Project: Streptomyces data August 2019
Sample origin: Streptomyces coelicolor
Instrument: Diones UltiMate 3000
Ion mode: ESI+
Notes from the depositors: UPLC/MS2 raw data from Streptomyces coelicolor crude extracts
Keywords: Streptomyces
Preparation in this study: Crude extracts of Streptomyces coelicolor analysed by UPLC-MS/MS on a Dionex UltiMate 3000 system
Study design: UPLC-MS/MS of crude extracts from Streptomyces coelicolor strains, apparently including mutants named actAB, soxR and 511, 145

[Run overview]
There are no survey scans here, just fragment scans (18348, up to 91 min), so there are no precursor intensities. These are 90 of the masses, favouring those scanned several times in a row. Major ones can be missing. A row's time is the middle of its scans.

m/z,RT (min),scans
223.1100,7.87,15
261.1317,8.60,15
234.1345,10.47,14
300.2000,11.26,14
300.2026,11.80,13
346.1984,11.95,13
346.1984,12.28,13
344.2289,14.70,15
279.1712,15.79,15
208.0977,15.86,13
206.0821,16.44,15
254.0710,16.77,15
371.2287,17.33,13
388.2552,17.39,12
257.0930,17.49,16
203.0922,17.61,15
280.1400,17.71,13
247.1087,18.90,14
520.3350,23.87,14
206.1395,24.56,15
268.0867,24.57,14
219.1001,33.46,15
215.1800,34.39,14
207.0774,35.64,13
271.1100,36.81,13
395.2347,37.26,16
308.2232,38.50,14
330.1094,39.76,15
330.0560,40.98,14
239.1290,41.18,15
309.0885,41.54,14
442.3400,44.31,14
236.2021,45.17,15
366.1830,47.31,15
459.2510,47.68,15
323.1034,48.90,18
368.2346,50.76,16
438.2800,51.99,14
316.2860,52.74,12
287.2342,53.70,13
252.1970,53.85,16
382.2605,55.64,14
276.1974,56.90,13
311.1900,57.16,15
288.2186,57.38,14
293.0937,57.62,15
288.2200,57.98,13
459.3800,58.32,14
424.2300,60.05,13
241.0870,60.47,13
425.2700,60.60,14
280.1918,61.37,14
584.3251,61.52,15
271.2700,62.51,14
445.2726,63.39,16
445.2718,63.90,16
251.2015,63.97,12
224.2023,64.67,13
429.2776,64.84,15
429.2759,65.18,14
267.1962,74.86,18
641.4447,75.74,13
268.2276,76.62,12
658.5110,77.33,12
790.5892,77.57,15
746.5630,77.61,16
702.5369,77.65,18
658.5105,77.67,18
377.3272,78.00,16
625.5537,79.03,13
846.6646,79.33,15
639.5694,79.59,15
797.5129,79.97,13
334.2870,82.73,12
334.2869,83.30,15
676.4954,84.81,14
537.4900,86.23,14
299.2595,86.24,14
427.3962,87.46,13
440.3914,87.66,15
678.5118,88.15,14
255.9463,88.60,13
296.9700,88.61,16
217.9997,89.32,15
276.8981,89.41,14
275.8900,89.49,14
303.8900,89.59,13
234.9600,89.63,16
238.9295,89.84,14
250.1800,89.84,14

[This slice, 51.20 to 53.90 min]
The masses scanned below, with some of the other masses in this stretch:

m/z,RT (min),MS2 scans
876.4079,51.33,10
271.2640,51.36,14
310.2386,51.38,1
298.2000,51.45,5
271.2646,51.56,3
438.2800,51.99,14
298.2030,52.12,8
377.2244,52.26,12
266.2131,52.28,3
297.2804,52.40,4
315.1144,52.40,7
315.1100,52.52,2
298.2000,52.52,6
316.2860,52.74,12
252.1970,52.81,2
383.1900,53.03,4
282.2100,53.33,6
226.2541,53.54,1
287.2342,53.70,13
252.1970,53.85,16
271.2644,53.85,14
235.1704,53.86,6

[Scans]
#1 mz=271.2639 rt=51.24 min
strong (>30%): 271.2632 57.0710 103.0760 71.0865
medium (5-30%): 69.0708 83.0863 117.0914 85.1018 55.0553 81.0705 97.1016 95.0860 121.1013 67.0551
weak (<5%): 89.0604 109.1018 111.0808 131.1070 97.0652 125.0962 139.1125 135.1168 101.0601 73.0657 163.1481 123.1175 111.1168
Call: Ion C17H35O2+, likely [M+H]+ of C17H34O2; structure open. Class: Fatty Acyls.
Candidates for C17H34O2 [M+H]+, with the chance of each:
  38% Methyl hexadecanoate, CCCCCCCCCCCCCCCC(=O)OC
  62% not listed
Annotated peaks:
  271.2632 C17H35O2+ precursor
  139.1125 C9H15O+
  135.1168 C10H15+
  131.1070 C7H15O2+
  125.0962 C8H13O+
  123.1175 C9H15+
  121.1013 C9H13+
  117.0914 C6H13O2+
  111.1168 C8H15+
  111.0808 C7H11O+
  109.1018 C8H13+
  103.0760 C5H11O2+
  101.0601 C5H9O2+
  97.1016 C7H13+
  97.0652 C6H9O+
  95.0860 C7H11+
  85.1018 C6H13+
  83.0863 C6H11+
  81.0705 C6H9+
  73.0657 C4H9O+
  71.0865 C5H11+
  69.0708 C5H9+
  67.0551 C5H7+
  57.0710 C4H9+
  55.0553 C4H7+

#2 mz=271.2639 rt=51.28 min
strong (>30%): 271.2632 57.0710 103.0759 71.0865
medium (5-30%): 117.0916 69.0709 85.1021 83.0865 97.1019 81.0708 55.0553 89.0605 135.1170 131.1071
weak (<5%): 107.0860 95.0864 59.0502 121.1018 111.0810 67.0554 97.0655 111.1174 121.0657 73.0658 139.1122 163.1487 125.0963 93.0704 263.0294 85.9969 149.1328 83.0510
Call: Ion C17H35O2+, likely [M+H]+ of C17H34O2; structure open. Class: Fatty Acyls.
Candidates for C17H34O2 [M+H]+, with the chance of each:
  38% Methyl hexadecanoate, CCCCCCCCCCCCCCCC(=O)OC
  62% not listed
Annotated peaks:
  271.2632 C17H35O2+ precursor
  149.1328 C11H17+
  139.1122 C9H15O+
  135.1170 C10H15+
  131.1071 C7H15O2+
  125.0963 C8H13O+
  121.1018 C9H13+
  117.0916 C6H13O2+
  111.1174 C8H15+
  111.0810 C7H11O+
  107.0860 C8H11+
  103.0759 C5H11O2+
  97.1019 C7H13+
  97.0655 C6H9O+
  95.0864 C7H11+
  93.0704 C7H9+
  85.1021 C6H13+
  83.0865 C6H11+
  81.0708 C6H9+
  73.0658 C4H9O+
  71.0865 C5H11+
  69.0709 C5H9+
  67.0554 C5H7+
  59.0502 C3H7O+
  57.0710 C4H9+
  55.0553 C4H7+

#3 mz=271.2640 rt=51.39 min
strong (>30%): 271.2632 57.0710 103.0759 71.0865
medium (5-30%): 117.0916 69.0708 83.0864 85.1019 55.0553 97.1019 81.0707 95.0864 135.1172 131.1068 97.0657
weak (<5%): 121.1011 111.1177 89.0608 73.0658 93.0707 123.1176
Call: Ion C17H35O2+, likely [M+H]+ of C17H34O2; structure open. Class: Fatty Acyls.
Candidates for C17H34O2 [M+H]+, with the chance of each:
  38% Methyl hexadecanoate, CCCCCCCCCCCCCCCC(=O)OC
  62% not listed
Annotated peaks:
  271.2632 C17H35O2+ precursor
  135.1172 C10H15+
  131.1068 C7H15O2+
  123.1176 C9H15+
  121.1011 C9H13+
  117.0916 C6H13O2+
  111.1177 C8H15+
  103.0759 C5H11O2+
  97.1019 C7H13+
  97.0657 C6H9O+
  95.0864 C7H11+
  93.0707 C7H9+
  85.1019 C6H13+
  83.0864 C6H11+
  81.0707 C6H9+
  73.0658 C4H9O+
  71.0865 C5H11+
  69.0708 C5H9+
  57.0710 C4H9+
  55.0553 C4H7+

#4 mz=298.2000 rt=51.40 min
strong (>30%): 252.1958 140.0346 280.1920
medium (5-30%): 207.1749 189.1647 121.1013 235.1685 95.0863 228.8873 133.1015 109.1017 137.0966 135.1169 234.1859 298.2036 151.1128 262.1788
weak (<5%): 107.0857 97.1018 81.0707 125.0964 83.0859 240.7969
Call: Ion formula probably C14H29NNaO4+. Another ion of the same compound would help confirm this.
Annotated peaks:
  298.2036 C14H29NNaO4+ precursor
  252.1958 C13H27NNaO2+ (loss of CH2O2)
  235.1685 C13H24NaO2+ (loss of CH5NO2)
  207.1749 C14H23O+
  151.1128 C10H15O+
  137.0966 C9H13O+
  135.1169 C10H15+
  133.1015 C10H13+
  125.0964 C8H13O+
  121.1013 C9H13+
  109.1017 C8H13+
  107.0857 C8H11+
  97.1018 C7H13+
  95.0863 C7H11+
  83.0859 C6H11+
  81.0707 C6H9+

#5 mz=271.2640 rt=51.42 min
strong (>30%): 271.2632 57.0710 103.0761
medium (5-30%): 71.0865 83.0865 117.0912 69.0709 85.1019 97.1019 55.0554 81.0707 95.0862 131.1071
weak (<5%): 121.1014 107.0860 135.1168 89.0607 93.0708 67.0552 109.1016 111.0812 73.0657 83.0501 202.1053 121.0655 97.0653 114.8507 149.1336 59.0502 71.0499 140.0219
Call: Ion C17H35O2+, likely [M+H]+ of C17H34O2; structure open. Class: Fatty Acyls.
Candidates for C17H34O2 [M+H]+, with the chance of each:
  38% Methyl hexadecanoate, CCCCCCCCCCCCCCCC(=O)OC
  62% not listed
Annotated peaks:
  271.2632 C17H35O2+ precursor
  149.1336 C11H17+
  135.1168 C10H15+
  131.1071 C7H15O2+
  121.1014 C9H13+
  117.0912 C6H13O2+
  111.0812 C7H11O+
  109.1016 C8H13+
  107.0860 C8H11+
  103.0761 C5H11O2+
  97.1019 C7H13+
  97.0653 C6H9O+
  95.0862 C7H11+
  93.0708 C7H9+
  85.1019 C6H13+
  83.0865 C6H11+
  83.0501 C5H7O+
  81.0707 C6H9+
  73.0657 C4H9O+
  71.0865 C5H11+
  71.0499 C4H7O+
  69.0709 C5H9+
  67.0552 C5H7+
  59.0502 C3H7O+
  57.0710 C4H9+
  55.0554 C4H7+

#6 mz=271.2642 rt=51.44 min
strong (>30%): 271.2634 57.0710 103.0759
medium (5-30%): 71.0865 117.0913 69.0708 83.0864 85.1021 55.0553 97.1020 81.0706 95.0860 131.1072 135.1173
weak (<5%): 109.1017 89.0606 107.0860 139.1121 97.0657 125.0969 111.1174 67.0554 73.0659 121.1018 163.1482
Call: Ion C17H35O2+, likely [M+H]+ of C17H34O2; structure open. Class: Fatty Acyls.
Candidates for C17H34O2 [M+H]+, with the chance of each:
  38% Methyl hexadecanoate, CCCCCCCCCCCCCCCC(=O)OC
  62% not listed
Annotated peaks:
  271.2634 C17H35O2+ precursor
  139.1121 C9H15O+
  135.1173 C10H15+
  131.1072 C7H15O2+
  125.0969 C8H13O+
  121.1018 C9H13+
  117.0913 C6H13O2+
  111.1174 C8H15+
  109.1017 C8H13+
  107.0860 C8H11+
  103.0759 C5H11O2+
  97.1020 C7H13+
  97.0657 C6H9O+
  95.0860 C7H11+
  85.1021 C6H13+
  83.0864 C6H11+
  81.0706 C6H9+
  73.0659 C4H9O+
  71.0865 C5H11+
  69.0708 C5H9+
  67.0554 C5H7+
  57.0710 C4H9+
  55.0553 C4H7+

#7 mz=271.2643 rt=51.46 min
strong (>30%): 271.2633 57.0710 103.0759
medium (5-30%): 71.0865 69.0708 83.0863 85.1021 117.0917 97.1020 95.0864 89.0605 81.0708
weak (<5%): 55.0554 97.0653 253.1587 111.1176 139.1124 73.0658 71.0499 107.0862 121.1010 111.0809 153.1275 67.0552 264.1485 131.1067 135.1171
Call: Ion C17H35O2+, likely [M+H]+ of C17H34O2; structure open. Class: Fatty Acyls.
Candidates for C17H34O2 [M+H]+, with the chance of each:
  38% Methyl hexadecanoate, CCCCCCCCCCCCCCCC(=O)OC
  62% not listed
Annotated peaks:
  271.2633 C17H35O2+ precursor
  139.1124 C9H15O+
  135.1171 C10H15+
  131.1067 C7H15O2+
  121.1010 C9H13+
  117.0917 C6H13O2+
  111.1176 C8H15+
  111.0809 C7H11O+
  107.0862 C8H11+
  103.0759 C5H11O2+
  97.1020 C7H13+
  97.0653 C6H9O+
  95.0864 C7H11+
  85.1021 C6H13+
  83.0863 C6H11+
  81.0708 C6H9+
  73.0658 C4H9O+
  71.0865 C5H11+
  71.0499 C4H7O+
  69.0708 C5H9+
  67.0552 C5H7+
  57.0710 C4H9+
  55.0554 C4H7+

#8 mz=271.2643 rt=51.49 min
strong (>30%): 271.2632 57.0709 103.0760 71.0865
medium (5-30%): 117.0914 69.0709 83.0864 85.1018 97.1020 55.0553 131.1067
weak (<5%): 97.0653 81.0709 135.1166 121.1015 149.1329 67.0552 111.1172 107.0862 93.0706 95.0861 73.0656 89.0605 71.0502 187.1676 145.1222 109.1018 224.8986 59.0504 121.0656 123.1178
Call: Ion C17H35O2+, likely [M+H]+ of C17H34O2; structure open. Class: Fatty Acyls.
Candidates for C17H34O2 [M+H]+, with the chance of each:
  38% Methyl hexadecanoate, CCCCCCCCCCCCCCCC(=O)OC
  62% not listed
Annotated peaks:
  271.2632 C17H35O2+ precursor
  149.1329 C11H17+
  131.1067 C7H15O2+
  123.1178 C9H15+
  121.1015 C9H13+
  117.0914 C6H13O2+
  111.1172 C8H15+
  109.1018 C8H13+
  107.0862 C8H11+
  103.0760 C5H11O2+
  97.1020 C7H13+
  97.0653 C6H9O+
  95.0861 C7H11+
  93.0706 C7H9+
  85.1018 C6H13+
  83.0864 C6H11+
  81.0709 C6H9+
  73.0656 C4H9O+
  71.0865 C5H11+
  71.0502 C4H7O+
  69.0709 C5H9+
  67.0552 C5H7+
  59.0504 C3H7O+
  57.0709 C4H9+
  55.0553 C4H7+

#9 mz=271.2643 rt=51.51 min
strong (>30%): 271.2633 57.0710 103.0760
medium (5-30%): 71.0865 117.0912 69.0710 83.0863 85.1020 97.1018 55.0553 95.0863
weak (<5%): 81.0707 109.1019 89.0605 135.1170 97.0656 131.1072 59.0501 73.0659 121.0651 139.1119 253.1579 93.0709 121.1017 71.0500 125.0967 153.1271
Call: Ion C17H35O2+, likely [M+H]+ of C17H34O2; structure open. Class: Fatty Acyls.
Candidates for C17H34O2 [M+H]+, with the chance of each:
  38% Methyl hexadecanoate, CCCCCCCCCCCCCCCC(=O)OC
  62% not listed
Annotated peaks:
  271.2633 C17H35O2+ precursor
  139.1119 C9H15O+
  135.1170 C10H15+
  131.1072 C7H15O2+
  125.0967 C8H13O+
  121.1017 C9H13+
  117.0912 C6H13O2+
  109.1019 C8H13+
  103.0760 C5H11O2+
  97.1018 C7H13+
  97.0656 C6H9O+
  95.0863 C7H11+
  93.0709 C7H9+
  85.1020 C6H13+
  83.0863 C6H11+
  81.0707 C6H9+
  73.0659 C4H9O+
  71.0865 C5H11+
  71.0500 C4H7O+
  69.0710 C5H9+
  59.0501 C3H7O+
  57.0710 C4H9+
  55.0553 C4H7+

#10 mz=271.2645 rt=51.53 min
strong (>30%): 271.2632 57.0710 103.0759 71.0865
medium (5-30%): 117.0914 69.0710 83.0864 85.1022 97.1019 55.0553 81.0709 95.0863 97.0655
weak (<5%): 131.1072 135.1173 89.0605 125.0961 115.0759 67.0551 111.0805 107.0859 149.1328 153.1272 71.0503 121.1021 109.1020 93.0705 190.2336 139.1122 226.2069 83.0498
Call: Ion C17H35O2+, likely [M+H]+ of C17H34O2; structure open. Class: Fatty Acyls.
Candidates for C17H34O2 [M+H]+, with the chance of each:
  38% Methyl hexadecanoate, CCCCCCCCCCCCCCCC(=O)OC
  62% not listed
Annotated peaks:
  271.2632 C17H35O2+ precursor
  149.1328 C11H17+
  139.1122 C9H15O+
  135.1173 C10H15+
  131.1072 C7H15O2+
  125.0961 C8H13O+
  121.1021 C9H13+
  117.0914 C6H13O2+
  115.0759 C6H11O2+
  111.0805 C7H11O+
  109.1020 C8H13+
  107.0859 C8H11+
  103.0759 C5H11O2+
  97.1019 C7H13+
  97.0655 C6H9O+
  95.0863 C7H11+
  93.0705 C7H9+
  85.1022 C6H13+
  83.0864 C6H11+
  83.0498 C5H7O+
  81.0709 C6H9+
  71.0865 C5H11+
  71.0503 C4H7O+
  69.0710 C5H9+
  67.0551 C5H7+
  57.0710 C4H9+
  55.0553 C4H7+

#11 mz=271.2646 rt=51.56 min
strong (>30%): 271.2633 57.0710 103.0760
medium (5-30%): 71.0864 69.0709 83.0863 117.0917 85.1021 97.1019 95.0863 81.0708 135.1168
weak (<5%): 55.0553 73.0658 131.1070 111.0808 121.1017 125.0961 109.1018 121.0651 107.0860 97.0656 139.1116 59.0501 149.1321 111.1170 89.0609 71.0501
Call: Ion C17H35O2+, likely [M+H]+ of C17H34O2; structure open. Class: Fatty Acyls.
Candidates for C17H34O2 [M+H]+, with the chance of each:
  38% Methyl hexadecanoate, CCCCCCCCCCCCCCCC(=O)OC
  62% not listed
Annotated peaks:
  271.2633 C17H35O2+ precursor
  139.1116 C9H15O+
  135.1168 C10H15+
  131.1070 C7H15O2+
  125.0961 C8H13O+
  121.1017 C9H13+
  117.0917 C6H13O2+
  111.1170 C8H15+
  111.0808 C7H11O+
  109.1018 C8H13+
  107.0860 C8H11+
  103.0760 C5H11O2+
  97.1019 C7H13+
  97.0656 C6H9O+
  95.0863 C7H11+
  85.1021 C6H13+
  83.0863 C6H11+
  81.0708 C6H9+
  73.0658 C4H9O+
  71.0864 C5H11+
  71.0501 C4H7O+
  69.0709 C5H9+
  59.0501 C3H7O+
  57.0710 C4H9+
  55.0553 C4H7+

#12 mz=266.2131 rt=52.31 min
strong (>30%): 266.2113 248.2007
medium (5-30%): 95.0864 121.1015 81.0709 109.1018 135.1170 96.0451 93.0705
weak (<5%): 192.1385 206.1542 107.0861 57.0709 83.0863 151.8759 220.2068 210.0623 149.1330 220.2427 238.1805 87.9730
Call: Small ions: 149.1330 C11H17+, 135.1170 C10H15+, 121.1015 C9H13+, 109.1018 C8H13+, 107.0861 C8H11+, 96.0451 C5H6NO+, 95.0864 C7H11+, 93.0705 C7H9+, 83.0863 C6H11+, 81.0709 C6H9+. No formula scored well. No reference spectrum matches.

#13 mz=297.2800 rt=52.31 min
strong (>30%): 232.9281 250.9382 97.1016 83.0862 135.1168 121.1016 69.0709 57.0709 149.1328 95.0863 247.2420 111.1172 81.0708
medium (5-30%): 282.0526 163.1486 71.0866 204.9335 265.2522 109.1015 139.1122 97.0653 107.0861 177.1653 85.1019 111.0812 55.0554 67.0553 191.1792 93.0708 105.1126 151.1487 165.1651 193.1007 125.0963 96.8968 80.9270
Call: The ion is C19H37O2+. Class: Fatty Acyls.
Annotated peaks:
  165.1651 C12H21+
  163.1486 C12H19+
  151.1487 C11H19+
  149.1328 C11H17+
  139.1122 C9H15O+
  135.1168 C10H15+
  125.0963 C8H13O+
  121.1016 C9H13+
  111.1172 C8H15+
  111.0812 C7H11O+
  109.1015 C8H13+
  107.0861 C8H11+
  97.1016 C7H13+
  97.0653 C6H9O+
  95.0863 C7H11+
  93.0708 C7H9+
  85.1019 C6H13+
  83.0862 C6H11+
  81.0708 C6H9+
  71.0866 C5H11+
  69.0709 C5H9+
  67.0553 C5H7+
  57.0709 C4H9+
  55.0554 C4H7+

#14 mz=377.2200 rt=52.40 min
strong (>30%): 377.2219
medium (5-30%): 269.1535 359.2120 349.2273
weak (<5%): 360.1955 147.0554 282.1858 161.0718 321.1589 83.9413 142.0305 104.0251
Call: Formula candidates: C17H34N2O5P+ 0.54. If right, neutral C17H33N2O5P, [M+H]+. If C17H34N2O5P+: assigned ions: 360.1955 C17H31NO5P+, 359.2120 C17H32N2O4P+, 349.2273 C16H34N2O4P+, 321.1589 C13H26N2O5P+, 269.1535 C11H26O5P+, 161.0718 C9H9N2O+, 147.0554 C8H7N2O+. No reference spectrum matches.

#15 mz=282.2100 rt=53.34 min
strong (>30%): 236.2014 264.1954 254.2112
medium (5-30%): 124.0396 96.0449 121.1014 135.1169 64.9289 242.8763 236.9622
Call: No formula scored well. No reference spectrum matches.

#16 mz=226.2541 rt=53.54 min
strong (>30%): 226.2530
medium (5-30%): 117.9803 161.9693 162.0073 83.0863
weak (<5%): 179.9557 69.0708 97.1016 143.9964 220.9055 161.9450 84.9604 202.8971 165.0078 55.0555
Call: Ion formula probably C15H32N+. This spectrum alone may not be enough to confirm it.

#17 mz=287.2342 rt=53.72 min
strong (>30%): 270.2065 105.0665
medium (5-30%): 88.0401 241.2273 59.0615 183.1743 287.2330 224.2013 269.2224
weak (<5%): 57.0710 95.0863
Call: Ion C15H31N2O3+, likely [M+H]+ of C15H30N2O3; structure open.

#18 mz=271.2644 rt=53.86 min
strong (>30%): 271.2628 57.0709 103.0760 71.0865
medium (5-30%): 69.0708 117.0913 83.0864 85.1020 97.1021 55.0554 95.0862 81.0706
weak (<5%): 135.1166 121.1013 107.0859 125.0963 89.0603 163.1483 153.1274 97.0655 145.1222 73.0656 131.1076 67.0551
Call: Small ions: 103.0760 C5H11O2+, 97.1021 C7H13+, 89.0603 C4H9O2+, 85.1020 C6H13+, 83.0864 C6H11+, 71.0865 C5H11+, 69.0708 C5H9+. No formula scored well. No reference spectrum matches.

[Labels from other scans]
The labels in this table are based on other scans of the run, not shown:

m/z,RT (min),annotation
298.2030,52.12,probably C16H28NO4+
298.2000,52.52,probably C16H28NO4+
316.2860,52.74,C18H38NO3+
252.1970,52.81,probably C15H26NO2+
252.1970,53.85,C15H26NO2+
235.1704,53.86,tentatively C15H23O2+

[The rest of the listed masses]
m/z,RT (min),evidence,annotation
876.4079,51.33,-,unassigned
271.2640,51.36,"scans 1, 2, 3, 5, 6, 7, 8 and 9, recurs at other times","probably C17H34O2 [M+H]+ (perhaps background, or a peak's tail)"
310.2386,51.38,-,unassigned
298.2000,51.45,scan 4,tentatively C14H29NNaO4+
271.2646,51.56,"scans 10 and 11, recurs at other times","probably C17H34O2 [M+H]+ (perhaps background, or a peak's tail)"
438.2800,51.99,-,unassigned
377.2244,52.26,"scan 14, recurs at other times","unassigned (perhaps background, or a peak's tail)"
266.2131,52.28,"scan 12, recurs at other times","unassigned (perhaps background, or a peak's tail)"
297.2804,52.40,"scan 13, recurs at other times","C19H37O2+ (perhaps background, or a peak's tail)"
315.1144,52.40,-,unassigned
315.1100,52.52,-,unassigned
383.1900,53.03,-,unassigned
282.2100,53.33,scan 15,unassigned
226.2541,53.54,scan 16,tentatively C15H32N+
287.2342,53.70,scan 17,probably C15H30N2O3 [M+H]+
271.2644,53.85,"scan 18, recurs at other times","unassigned (perhaps background, or a peak's tail)"